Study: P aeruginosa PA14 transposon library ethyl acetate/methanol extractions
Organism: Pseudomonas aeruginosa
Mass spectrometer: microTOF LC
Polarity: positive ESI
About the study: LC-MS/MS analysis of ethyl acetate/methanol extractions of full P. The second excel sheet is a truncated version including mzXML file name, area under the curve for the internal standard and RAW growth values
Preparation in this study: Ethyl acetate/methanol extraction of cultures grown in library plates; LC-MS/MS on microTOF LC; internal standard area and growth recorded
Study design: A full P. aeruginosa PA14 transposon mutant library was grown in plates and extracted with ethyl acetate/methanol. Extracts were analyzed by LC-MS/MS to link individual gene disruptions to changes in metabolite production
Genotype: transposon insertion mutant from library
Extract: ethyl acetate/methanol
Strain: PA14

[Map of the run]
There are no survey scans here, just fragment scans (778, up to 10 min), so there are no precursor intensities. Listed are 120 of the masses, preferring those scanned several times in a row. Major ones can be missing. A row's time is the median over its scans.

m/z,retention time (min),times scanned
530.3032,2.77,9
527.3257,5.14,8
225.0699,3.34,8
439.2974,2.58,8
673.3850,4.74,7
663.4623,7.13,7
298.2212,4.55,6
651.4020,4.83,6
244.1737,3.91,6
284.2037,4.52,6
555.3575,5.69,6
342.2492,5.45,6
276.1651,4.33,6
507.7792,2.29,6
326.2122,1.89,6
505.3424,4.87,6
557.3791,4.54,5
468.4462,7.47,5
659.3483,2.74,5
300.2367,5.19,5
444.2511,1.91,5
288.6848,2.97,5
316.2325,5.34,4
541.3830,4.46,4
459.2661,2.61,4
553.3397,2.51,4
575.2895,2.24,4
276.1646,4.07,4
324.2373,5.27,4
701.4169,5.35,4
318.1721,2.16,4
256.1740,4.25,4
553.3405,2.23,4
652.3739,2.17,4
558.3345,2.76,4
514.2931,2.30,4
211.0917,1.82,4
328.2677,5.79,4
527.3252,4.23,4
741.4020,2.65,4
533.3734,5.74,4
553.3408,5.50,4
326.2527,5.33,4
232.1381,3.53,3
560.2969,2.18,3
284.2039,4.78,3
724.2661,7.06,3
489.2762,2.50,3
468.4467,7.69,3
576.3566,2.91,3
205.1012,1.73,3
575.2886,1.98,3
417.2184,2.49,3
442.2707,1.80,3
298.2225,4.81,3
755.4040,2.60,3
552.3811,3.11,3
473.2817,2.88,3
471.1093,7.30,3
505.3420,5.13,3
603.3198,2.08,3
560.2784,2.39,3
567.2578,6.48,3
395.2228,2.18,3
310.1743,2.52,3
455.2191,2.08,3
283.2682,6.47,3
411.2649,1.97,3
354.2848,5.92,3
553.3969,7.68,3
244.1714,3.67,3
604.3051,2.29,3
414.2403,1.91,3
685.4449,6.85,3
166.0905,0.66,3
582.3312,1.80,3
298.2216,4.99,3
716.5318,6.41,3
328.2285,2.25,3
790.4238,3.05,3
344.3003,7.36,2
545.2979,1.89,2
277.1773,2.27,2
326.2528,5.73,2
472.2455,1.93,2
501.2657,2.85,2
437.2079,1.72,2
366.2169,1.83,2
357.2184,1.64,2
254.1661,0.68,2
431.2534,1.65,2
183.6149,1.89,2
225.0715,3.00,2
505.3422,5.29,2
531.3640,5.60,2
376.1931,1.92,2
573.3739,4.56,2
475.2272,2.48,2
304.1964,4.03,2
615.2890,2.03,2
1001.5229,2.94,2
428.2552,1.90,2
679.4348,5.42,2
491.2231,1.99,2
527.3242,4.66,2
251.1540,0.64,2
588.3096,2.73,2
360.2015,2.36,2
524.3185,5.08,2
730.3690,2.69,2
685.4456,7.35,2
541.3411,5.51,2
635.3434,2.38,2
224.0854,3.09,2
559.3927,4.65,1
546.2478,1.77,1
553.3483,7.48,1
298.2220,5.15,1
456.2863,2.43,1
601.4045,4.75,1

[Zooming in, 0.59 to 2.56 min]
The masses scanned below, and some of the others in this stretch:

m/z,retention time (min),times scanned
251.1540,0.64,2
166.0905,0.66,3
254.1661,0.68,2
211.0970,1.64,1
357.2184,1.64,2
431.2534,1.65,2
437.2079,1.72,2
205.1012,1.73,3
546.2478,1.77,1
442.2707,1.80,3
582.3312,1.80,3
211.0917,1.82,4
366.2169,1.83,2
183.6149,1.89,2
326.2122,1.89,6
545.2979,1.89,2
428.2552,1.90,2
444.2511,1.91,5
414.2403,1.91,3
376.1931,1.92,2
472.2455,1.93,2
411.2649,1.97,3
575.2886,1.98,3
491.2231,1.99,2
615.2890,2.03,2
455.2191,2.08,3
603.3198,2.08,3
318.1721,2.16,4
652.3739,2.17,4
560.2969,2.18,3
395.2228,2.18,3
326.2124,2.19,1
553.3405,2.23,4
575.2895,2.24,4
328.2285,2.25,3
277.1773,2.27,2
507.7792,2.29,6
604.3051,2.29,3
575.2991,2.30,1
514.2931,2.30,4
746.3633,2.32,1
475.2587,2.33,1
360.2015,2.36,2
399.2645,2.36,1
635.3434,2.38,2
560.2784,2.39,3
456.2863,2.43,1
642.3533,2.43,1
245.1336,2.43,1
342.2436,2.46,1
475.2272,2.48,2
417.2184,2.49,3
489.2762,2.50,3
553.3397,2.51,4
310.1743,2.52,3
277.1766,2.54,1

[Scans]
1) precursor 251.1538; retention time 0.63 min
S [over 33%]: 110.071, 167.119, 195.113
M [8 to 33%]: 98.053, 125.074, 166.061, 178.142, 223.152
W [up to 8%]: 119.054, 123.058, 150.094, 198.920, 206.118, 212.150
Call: Ion formula probably C12H19N4O2+. This scan alone may not settle the call. (p = 0.73).
Annotated peaks:
  110.071: C5H8N3+
  166.061: C7H8N3O2+
  167.119: C9H15N2O+
  195.113: C10H15N2O2+
Chance of each structure for C12H18N4O2 [M+H]+:
  Cyclo(histidyl-leucyl), CC(C)CC1NC(=O)C(Cc2cnc[nH]2)NC1=O, p=23%
  none of these, p=77%

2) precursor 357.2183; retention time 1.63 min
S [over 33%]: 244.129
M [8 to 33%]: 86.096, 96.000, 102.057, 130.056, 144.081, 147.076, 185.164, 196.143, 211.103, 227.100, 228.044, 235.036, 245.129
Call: Ion C16H29N4O5+, likely [M+H]+ of C16H28N4O5; structure open. This scan alone may not settle the call. (p = 0.84).
Annotated peaks:
  86.096: C5H12N+
  144.081: C10H10N+
  147.076: C5H11N2O3+
  185.164: C10H21N2O+
  196.143: C10H18N3O+
  211.103: C5H15N4O5+
  227.100: C10H15N2O4+
  244.129: C10H18N3O4+
  245.129: C14H17N2O2+
Chance of each structure for C16H28N4O5 [M+H]+:
  Ile-Pro-Gln, CCC(C)C(N)C(=O)N1CCCC1C(=O)NC(CCC(N)=O)C(=O)O, p=10%
  Leu-Pro-Gln, CC(C)CC(N)C(=O)N1CCCC1C(=O)NC(CCC(N)=O)C(=O)O, p=7%
  none of these, p=83%

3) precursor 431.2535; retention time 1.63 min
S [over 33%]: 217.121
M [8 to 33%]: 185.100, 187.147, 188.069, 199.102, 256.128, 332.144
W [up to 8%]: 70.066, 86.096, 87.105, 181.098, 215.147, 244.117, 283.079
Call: Ion formula probably C19H35N4O7+. This scan alone may not settle the call. (p = 0.71).
Annotated peaks:
  70.066: C4H8N+
  86.096: C5H12N+
  181.098: C9H13N2O2+
  187.147: C14H19+
  199.102: C4H15N4O5+
  217.121: C14H17O2+
  244.117: C11H18NO5+
  256.128: C11H18N3O4+
  332.144: C13H22N3O7+

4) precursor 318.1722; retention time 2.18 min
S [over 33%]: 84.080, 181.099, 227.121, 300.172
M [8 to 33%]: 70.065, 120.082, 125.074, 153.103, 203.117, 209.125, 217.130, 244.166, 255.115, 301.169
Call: Ion formula probably C18H24NO4+. This scan alone may not settle the call. Much of the strong signal is not assigned to this ion.

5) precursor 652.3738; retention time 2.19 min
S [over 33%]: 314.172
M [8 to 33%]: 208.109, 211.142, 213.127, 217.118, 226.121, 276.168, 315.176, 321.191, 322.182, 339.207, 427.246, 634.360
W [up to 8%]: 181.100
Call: Ion C30H50N7O9+, likely [M+H]+ of C30H49N7O9; structure open. (p = 0.87). Class: Polypeptides.
Annotated peaks:
  181.100: C14H13+
  213.127: C15H17O+
  634.360: C30H48N7O8+
Chance of each structure for C30H49N7O9 [M+H]+:
  CC(C)CC(NC(=O)C1CCCN1C(=O)C(N)CCC(N)=O)C(=O)N1CCCC1C(=O)N1CCCC1C(=O)NC(C(=O)O)C(C)O (in silico), p=13%
  none of these, p=87%

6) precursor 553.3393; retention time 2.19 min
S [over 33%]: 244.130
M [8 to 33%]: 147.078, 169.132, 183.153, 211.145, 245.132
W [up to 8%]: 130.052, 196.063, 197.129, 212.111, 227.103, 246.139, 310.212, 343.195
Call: Tentatively CC(C)CC(N)C(=O)N1CCCC1C(=O)NC(C(=O)N1CCCC1C(=O)NC(CCC(N)=O)C(=O)O)C(C)C or a related isomer (C26H44N6O7, [M+H]+). (p = 0.52).
Annotated peaks:
  147.078: C5H11N2O3+
  211.145: C11H19N2O2+
  244.130: C10H18N3O4+

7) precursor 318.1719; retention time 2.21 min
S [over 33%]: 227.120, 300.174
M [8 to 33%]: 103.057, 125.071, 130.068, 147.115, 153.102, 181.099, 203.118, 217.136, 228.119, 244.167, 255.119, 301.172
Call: Ion formula probably C18H24NO4+. This scan alone may not settle the call. Much of the strong signal is not assigned to this ion.

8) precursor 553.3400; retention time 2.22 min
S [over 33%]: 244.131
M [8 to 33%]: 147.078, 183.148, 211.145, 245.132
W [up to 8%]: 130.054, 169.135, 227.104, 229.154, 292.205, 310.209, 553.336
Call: Tentatively CC(C)CC(N)C(=O)N1CCCC1C(=O)NC(C(=O)N1CCCC1C(=O)NC(CCC(N)=O)C(=O)O)C(C)C or a related isomer (C26H44N6O7, [M+H]+). (p = 0.51).
Annotated peaks:
  147.078: C5H11N2O3+
  183.148: C10H19N2O+
  211.145: C11H19N2O2+
  553.336: precursor

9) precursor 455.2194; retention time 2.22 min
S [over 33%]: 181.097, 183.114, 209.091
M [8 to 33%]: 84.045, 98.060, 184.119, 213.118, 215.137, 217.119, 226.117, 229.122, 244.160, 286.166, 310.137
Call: Ion formula probably C20H31N4O8+. This scan alone may not settle the call. (p = 0.67).
Annotated peaks:
  84.045: C4H6NO+
  98.060: C5H8NO+
  181.097: C9H13N2O2+
  183.114: C9H15N2O2+
  209.091: C10H13N2O3+
  213.118: C5H17N4O5+
  215.137: C10H19N2O3+
  217.119: C9H17N2O4+
  226.117: C10H16N3O3+
  229.122: C15H17O2+
  286.166: C14H24NO5+
Chance of each structure for C20H30N4O8 [M+H]+:
  CC(C)C(NC(=O)C1CCCN1C(=O)C(CCC(=O)O)NC(=O)C1CCC(=O)N1)C(=O)O (in silico), p=14%
  none of these, p=86%

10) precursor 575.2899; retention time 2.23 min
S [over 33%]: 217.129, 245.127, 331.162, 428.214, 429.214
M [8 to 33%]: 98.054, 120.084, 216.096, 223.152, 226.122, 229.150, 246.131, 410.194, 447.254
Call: Tentatively NC(=O)CCC(NC(=O)C1CCCN1C(=O)C1CCCN1C(=O)C(N)Cc1ccccc1)C(=O)NC(CO)C(=O)O or a related isomer (C27H38N6O8, [M+H]+). This scan alone may not settle the call. (p = 0.61).
Annotated peaks:
  217.129: C8H17N4O3+
  226.122: C15H16NO+
  429.214: C22H29N4O5+

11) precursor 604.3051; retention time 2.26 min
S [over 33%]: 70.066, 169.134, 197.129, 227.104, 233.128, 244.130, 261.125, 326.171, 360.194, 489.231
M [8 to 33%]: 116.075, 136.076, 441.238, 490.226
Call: Tentatively beta-casochemotide-1, CC(C)C(NC(=O)C1CCCN1C(=O)C(N)Cc1ccc(O)cc1)C(=O)NC(CCC(=O)O)C(=O)N1CCCC1C(=O)O or a related isomer (C29H41N5O9, [M+H]+). This scan alone may not settle the call. (p = 0.50).
Annotated peaks:
  70.066: C4H8N+
  136.076: C8H10NO+
  169.134: C9H17N2O+
  197.129: C10H17N2O2+
  233.128: C13H17N2O2+
  244.130: C10H18N3O4+
  489.231: C24H33N4O7+
  490.226: C23H32N5O7+
Chance of each structure for C29H41N5O9 [M+H]+:
  beta-casochemotide-1, CC(C)C(NC(=O)C1CCCN1C(=O)C(N)Cc1ccc(O)cc1)C(=O)NC(CCC(=O)O)C(=O)N1CCCC1C(=O)O, p=37%
  none of these, p=63%

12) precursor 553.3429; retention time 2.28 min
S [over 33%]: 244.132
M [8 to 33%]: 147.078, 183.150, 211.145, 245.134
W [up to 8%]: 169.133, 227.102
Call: Tentatively CC(C)CC(N)C(=O)N1CCCC1C(=O)NC(C(=O)N1CCCC1C(=O)NC(CCC(N)=O)C(=O)O)C(C)C or a related isomer (C26H44N6O7, [M+H]+). (p = 0.54).
Annotated peaks:
  147.078: C5H11N2O3+
  169.133: C9H17N2O+
  183.150: C10H19N2O+
  211.145: C11H19N2O2+

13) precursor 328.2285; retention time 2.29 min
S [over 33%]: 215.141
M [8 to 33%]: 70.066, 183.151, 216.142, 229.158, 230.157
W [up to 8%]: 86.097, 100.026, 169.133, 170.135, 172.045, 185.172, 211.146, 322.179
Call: Ion formula probably C21H30NO2+. This spectrum alone may not be enough to confirm it. (p = 0.60).
Annotated peaks:
  70.066: C4H8N+
  86.097: C5H12N+
  215.141: C15H19O+
  229.158: C16H21O+
Chance of each structure for C21H29NO2 [M+H]+:
  1-hydroxy-3-methyl-2-[(E)-undec-2-enyl]quinolin-4-one, CCCCCCCCC=CCc1c(C)c(=O)c2ccccc2n1O, p=6%
  CCCCCCC=CCCCCc1cc(O)c2ccccc2[n+]1[O-] (in silico), p=6%
  none of these, p=88%

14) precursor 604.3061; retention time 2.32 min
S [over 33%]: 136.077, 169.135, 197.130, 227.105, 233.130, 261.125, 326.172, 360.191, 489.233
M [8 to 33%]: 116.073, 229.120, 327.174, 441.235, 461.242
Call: [M+H]+ of C29H41N5O9; probably beta-casochemotide-1, CC(C)C(NC(=O)C1CCCN1C(=O)C(N)Cc1ccc(O)cc1)C(=O)NC(CCC(=O)O)C(=O)N1CCCC1C(=O)O or a near isomer. (p = 0.74). Class: Polypeptides.
Annotated peaks:
  136.077: C8H10NO+
  169.135: C9H17N2O+
  489.233: C24H33N4O7+

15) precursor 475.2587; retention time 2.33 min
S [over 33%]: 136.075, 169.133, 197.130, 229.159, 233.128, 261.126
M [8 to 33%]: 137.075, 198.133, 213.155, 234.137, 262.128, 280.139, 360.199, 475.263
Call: Ion C24H35N4O6+, likely [M+H]+ of C24H34N4O6; structure open. (p = 0.87). Class: Polypeptides. This scan alone may not settle the call.
Annotated peaks:
  136.075: C8H10NO+
  169.133: C9H17N2O+
  197.130: C10H17N2O2+
  229.159: C16H21O+
  233.128: C13H17N2O2+
Chance of each structure for C24H34N4O6 [M+H]+:
  CC(C)C(N)C(=O)N1CCCC1C(=O)NC(Cc1ccc(O)cc1)C(=O)N1CCCC1C(=O)O (in silico), p=15%
  none of these, p=85%

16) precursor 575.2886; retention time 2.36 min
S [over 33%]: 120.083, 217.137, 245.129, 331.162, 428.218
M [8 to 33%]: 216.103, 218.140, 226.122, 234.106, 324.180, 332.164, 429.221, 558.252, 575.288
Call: Tentatively NC(=O)CCC(NC(=O)C1CCCN1C(=O)C1CCCN1C(=O)C(N)Cc1ccccc1)C(=O)NC(CO)C(=O)O or a related isomer (C27H38N6O8, [M+H]+). This scan alone may not settle the call. (p = 0.55).
Annotated peaks:
  216.103: C13H14NO2+
  226.122: C15H16NO+
  234.106: C8H16N3O5+
  245.129: C14H17N2O2+
  558.252: C27H36N5O8+
  575.288: precursor

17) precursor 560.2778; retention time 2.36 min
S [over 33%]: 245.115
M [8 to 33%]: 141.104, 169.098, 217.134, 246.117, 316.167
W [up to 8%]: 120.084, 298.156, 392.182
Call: [M+H]+ of C27H37N5O8; probably CC(N)C(=O)N1CCCC1C(=O)NC(Cc1ccccc1)C(=O)N1CCCC1C(=O)NC(CCC(=O)O)C(=O)O or a near isomer. (p = 0.75).
Annotated peaks:
  141.104: C7H13N2O+
  169.098: C8H13N2O2+
  217.134: C13H17N2O+

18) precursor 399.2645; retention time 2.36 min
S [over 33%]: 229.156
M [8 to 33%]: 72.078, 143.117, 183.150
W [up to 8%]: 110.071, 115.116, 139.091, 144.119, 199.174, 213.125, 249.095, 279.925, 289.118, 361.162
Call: Ion C19H35N4O5+, likely [M+H]+ of C19H34N4O5; structure open. This scan alone may not settle the call. (p = 0.73).
Annotated peaks:
  110.071: C5H8N3+
  143.117: C7H15N2O+
  183.150: C10H19N2O+
  213.125: C10H17N2O3+
Chance of each structure for C19H34N4O5 [M+H]+:
  CCC(C)C(NC(=O)C1CCCN1C(=O)C(NC(=O)C(C)N)C(C)C)C(=O)O, p=11%
  none of these, p=89%

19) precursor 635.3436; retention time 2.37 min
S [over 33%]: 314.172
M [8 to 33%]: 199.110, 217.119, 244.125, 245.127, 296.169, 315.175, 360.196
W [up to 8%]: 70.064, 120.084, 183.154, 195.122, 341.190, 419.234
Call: Ion formula probably C30H47N6O9+. This scan alone may not settle the call. (p = 0.73).
Annotated peaks:
  70.064: C4H8N+
  244.125: C5H18N5O6+
  419.234: C19H35N2O8+

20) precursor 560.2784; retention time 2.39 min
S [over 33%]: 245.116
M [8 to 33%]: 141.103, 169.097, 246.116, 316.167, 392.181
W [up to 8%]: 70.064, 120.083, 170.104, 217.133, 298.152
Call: [M+H]+ of C27H37N5O8; probably CC(N)C(=O)N1CCCC1C(=O)NC(Cc1ccccc1)C(=O)N1CCCC1C(=O)NC(CCC(=O)O)C(=O)O or a near isomer. (p = 0.76).
Annotated peaks:
  70.064: C4H8N+
  120.083: C8H10N+
  141.103: C7H13N2O+
  169.097: C8H13N2O2+
  217.133: C13H17N2O+

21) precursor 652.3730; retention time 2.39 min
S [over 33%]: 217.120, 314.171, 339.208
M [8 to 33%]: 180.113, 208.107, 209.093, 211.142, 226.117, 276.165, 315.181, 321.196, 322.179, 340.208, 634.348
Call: Ion C30H50N7O9+, likely [M+H]+ of C30H49N7O9; structure open. (p = 0.86). Class: Polypeptides.
Annotated peaks:
  180.113: C9H14N3O+
  208.107: C10H14N3O2+
  209.093: C10H13N2O3+
  226.117: C10H16N3O3+
  276.165: C10H22N5O4+
  321.196: C21H25N2O+
  634.348: C30H48N7O8+
Chance of each structure for C30H49N7O9 [M+H]+:
  CC(C)CC(NC(=O)C1CCCN1C(=O)C(N)CCC(N)=O)C(=O)N1CCCC1C(=O)N1CCCC1C(=O)NC(C(=O)O)C(C)O (in silico), p=13%
  none of these, p=87%

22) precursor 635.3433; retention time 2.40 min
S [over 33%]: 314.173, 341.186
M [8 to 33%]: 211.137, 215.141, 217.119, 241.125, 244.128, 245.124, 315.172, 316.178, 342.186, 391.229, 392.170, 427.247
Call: Ion formula probably C30H47N6O9+. This scan alone may not settle the call. (p = 0.72).
Annotated peaks:
  244.128: C10H18N3O4+
  245.124: C9H17N4O4+

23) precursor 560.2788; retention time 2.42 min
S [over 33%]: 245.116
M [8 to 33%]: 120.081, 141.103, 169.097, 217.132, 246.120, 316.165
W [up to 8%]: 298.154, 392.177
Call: [M+H]+ of C27H37N5O8; probably CC(N)C(=O)N1CCCC1C(=O)NC(Cc1ccccc1)C(=O)N1CCCC1C(=O)NC(CCC(=O)O)C(=O)O or a near isomer. (p = 0.78). Class: Polypeptides.
Annotated peaks:
  120.081: C8H10N+
  141.103: C7H13N2O+
  169.097: C8H13N2O2+

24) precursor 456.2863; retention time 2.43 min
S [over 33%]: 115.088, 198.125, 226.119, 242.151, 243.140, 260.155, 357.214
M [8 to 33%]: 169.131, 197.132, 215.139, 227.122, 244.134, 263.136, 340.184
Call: Ion C21H38N5O6+, likely [M+H]+ of C21H37N5O6; structure open. This scan alone may not settle the call. (p = 0.87).
Annotated peaks:
  115.088: C5H11N2O+
  197.132: C15H17+
  198.125: C9H16N3O2+
  215.139: C10H19N2O3+
  226.119: C10H16N3O3+
  242.151: C11H20N3O3+
  243.140: C16H19O2+
  244.134: C15H18NO2+
  340.184: C16H26N3O5+
  357.214: C16H29N4O5+
Chance of each structure for C21H37N5O6 [M+H]+:
  CC(C)CC(NC(=O)C(CCC(N)=O)NC(=O)C1CCCN1C(=O)C(N)C(C)C)C(=O)O (in silico), p=12%
  CCC(C)C(NC(=O)C(CCC(N)=O)NC(=O)C1CCCN1C(=O)C(N)C(C)C)C(=O)O (in silico), p=4%
  none of these, p=84%

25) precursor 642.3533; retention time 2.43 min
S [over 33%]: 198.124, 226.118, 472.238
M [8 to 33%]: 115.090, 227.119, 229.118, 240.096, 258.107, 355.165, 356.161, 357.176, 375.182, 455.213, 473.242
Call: Ion formula probably C28H48N7O10+. This scan alone may not settle the call. (p = 0.58).
Annotated peaks:
  198.124: C9H16N3O2+
  226.118: C10H16N3O3+
  227.119: C14H15N2O+
  355.165: C15H23N4O6+

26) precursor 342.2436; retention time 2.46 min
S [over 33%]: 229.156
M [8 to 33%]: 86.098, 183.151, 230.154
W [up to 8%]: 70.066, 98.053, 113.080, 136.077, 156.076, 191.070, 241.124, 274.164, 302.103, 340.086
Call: Ion C17H32N3O4+, likely [M+H]+ of C17H31N3O4; structure open. This scan alone may not settle the call. (p = 0.81).
Annotated peaks:
  70.066: C4H8N+
  86.098: C5H12N+
  136.077: C8H10NO+
  156.076: C6H10N3O2+
  183.151: C10H19N2O+
  230.154: C15H20NO+

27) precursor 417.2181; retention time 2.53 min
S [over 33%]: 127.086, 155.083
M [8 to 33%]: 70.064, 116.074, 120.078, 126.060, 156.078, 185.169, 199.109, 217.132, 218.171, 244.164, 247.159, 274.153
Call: Ion C21H29N4O5+, likely [M+H]+ of C21H28N4O5; structure open. This scan alone may not settle the call. (p = 0.72).
Annotated peaks:
  70.064: C4H8N+
  127.086: C6H11N2O+
  155.083: C7H11N2O2+
  199.109: C9H15N2O3+
  217.132: C13H17N2O+
  244.164: C11H22N3O3+
  274.153: C15H20N3O2+
Chance of each structure for C21H28N4O5 [M+H]+:
  NC(Cc1ccccc1)C(=O)N1CCCC1C(=O)NCC(=O)N1CCCC1C(=O)O, p=15%
  NCC(=O)N1CCCC1C(=O)NC(Cc1ccccc1)C(=O)N1CCCC1C(=O)O (in silico), p=3%
  O=C(CNC(=O)C1CCCN1)NC(Cc1ccccc1)C(=O)N1CCCC1C(=O)O (in silico), p=3%
  none of these, p=79%

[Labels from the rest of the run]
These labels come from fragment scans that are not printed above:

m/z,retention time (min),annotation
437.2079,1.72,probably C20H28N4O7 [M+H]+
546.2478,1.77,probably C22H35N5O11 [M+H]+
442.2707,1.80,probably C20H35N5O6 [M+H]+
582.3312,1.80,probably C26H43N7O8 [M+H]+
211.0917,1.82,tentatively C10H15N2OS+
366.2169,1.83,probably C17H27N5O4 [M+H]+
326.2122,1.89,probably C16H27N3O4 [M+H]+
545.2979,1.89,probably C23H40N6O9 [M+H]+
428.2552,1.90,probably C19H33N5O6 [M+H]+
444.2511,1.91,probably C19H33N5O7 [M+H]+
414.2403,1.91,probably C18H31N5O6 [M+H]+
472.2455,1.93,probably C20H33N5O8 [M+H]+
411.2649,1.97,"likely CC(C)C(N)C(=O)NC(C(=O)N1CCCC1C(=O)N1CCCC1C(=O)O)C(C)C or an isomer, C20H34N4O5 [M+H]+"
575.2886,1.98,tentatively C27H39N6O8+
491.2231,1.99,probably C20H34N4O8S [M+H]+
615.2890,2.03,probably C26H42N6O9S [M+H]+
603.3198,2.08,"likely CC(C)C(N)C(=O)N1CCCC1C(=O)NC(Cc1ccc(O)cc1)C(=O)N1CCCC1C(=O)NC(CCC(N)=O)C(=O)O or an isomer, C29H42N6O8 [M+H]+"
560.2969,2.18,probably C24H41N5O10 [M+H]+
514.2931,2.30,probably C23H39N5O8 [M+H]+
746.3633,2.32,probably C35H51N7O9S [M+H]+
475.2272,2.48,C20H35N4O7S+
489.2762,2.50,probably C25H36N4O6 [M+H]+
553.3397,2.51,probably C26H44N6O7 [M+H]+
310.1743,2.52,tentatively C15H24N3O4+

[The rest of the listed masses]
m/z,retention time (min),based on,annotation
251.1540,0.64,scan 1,tentatively C12H19N4O2+
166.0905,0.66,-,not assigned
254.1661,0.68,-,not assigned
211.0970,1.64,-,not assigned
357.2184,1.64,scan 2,probably C16H28N4O5 [M+H]+
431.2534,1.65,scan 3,tentatively C19H35N4O7+
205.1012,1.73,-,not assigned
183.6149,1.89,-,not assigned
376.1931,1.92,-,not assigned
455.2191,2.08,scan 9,tentatively C20H31N4O8+
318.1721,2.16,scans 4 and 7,tentatively C18H24NO4+ (the spectrum may be mixed)
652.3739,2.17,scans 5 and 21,probably C30H49N7O9 [M+H]+
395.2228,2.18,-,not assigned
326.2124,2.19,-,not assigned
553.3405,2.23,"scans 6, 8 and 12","tentatively CC(C)CC(N)C(=O)N1CCCC1C(=O)NC(C(=O)N1CCCC1C(=O)NC(CCC(N)=O)C(=O)O)C(C)C or an isomer, C26H44N6O7 [M+H]+"
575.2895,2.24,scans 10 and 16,"tentatively NC(=O)CCC(NC(=O)C1CCCN1C(=O)C1CCCN1C(=O)C(N)Cc1ccccc1)C(=O)NC(CO)C(=O)O or an isomer, C27H38N6O8 [M+H]+"
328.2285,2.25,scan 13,tentatively C21H30NO2+
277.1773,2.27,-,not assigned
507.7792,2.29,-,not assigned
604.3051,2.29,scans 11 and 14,"likely beta-casochemotide-1 or an isomer, C29H41N5O9 [M+H]+"
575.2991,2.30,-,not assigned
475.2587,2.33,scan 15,probably C24H34N4O6 [M+H]+
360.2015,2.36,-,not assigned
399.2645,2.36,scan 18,probably C19H34N4O5 [M+H]+
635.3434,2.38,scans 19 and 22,tentatively C30H47N6O9+
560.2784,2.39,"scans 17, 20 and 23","likely CC(N)C(=O)N1CCCC1C(=O)NC(Cc1ccccc1)C(=O)N1CCCC1C(=O)NC(CCC(=O)O)C(=O)O or an isomer, C27H37N5O8 [M+H]+"
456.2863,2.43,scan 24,probably C21H37N5O6 [M+H]+
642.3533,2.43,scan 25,tentatively C28H48N7O10+
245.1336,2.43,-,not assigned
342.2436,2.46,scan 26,probably C17H31N3O4 [M+H]+
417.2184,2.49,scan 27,probably C21H28N4O5 [M+H]+
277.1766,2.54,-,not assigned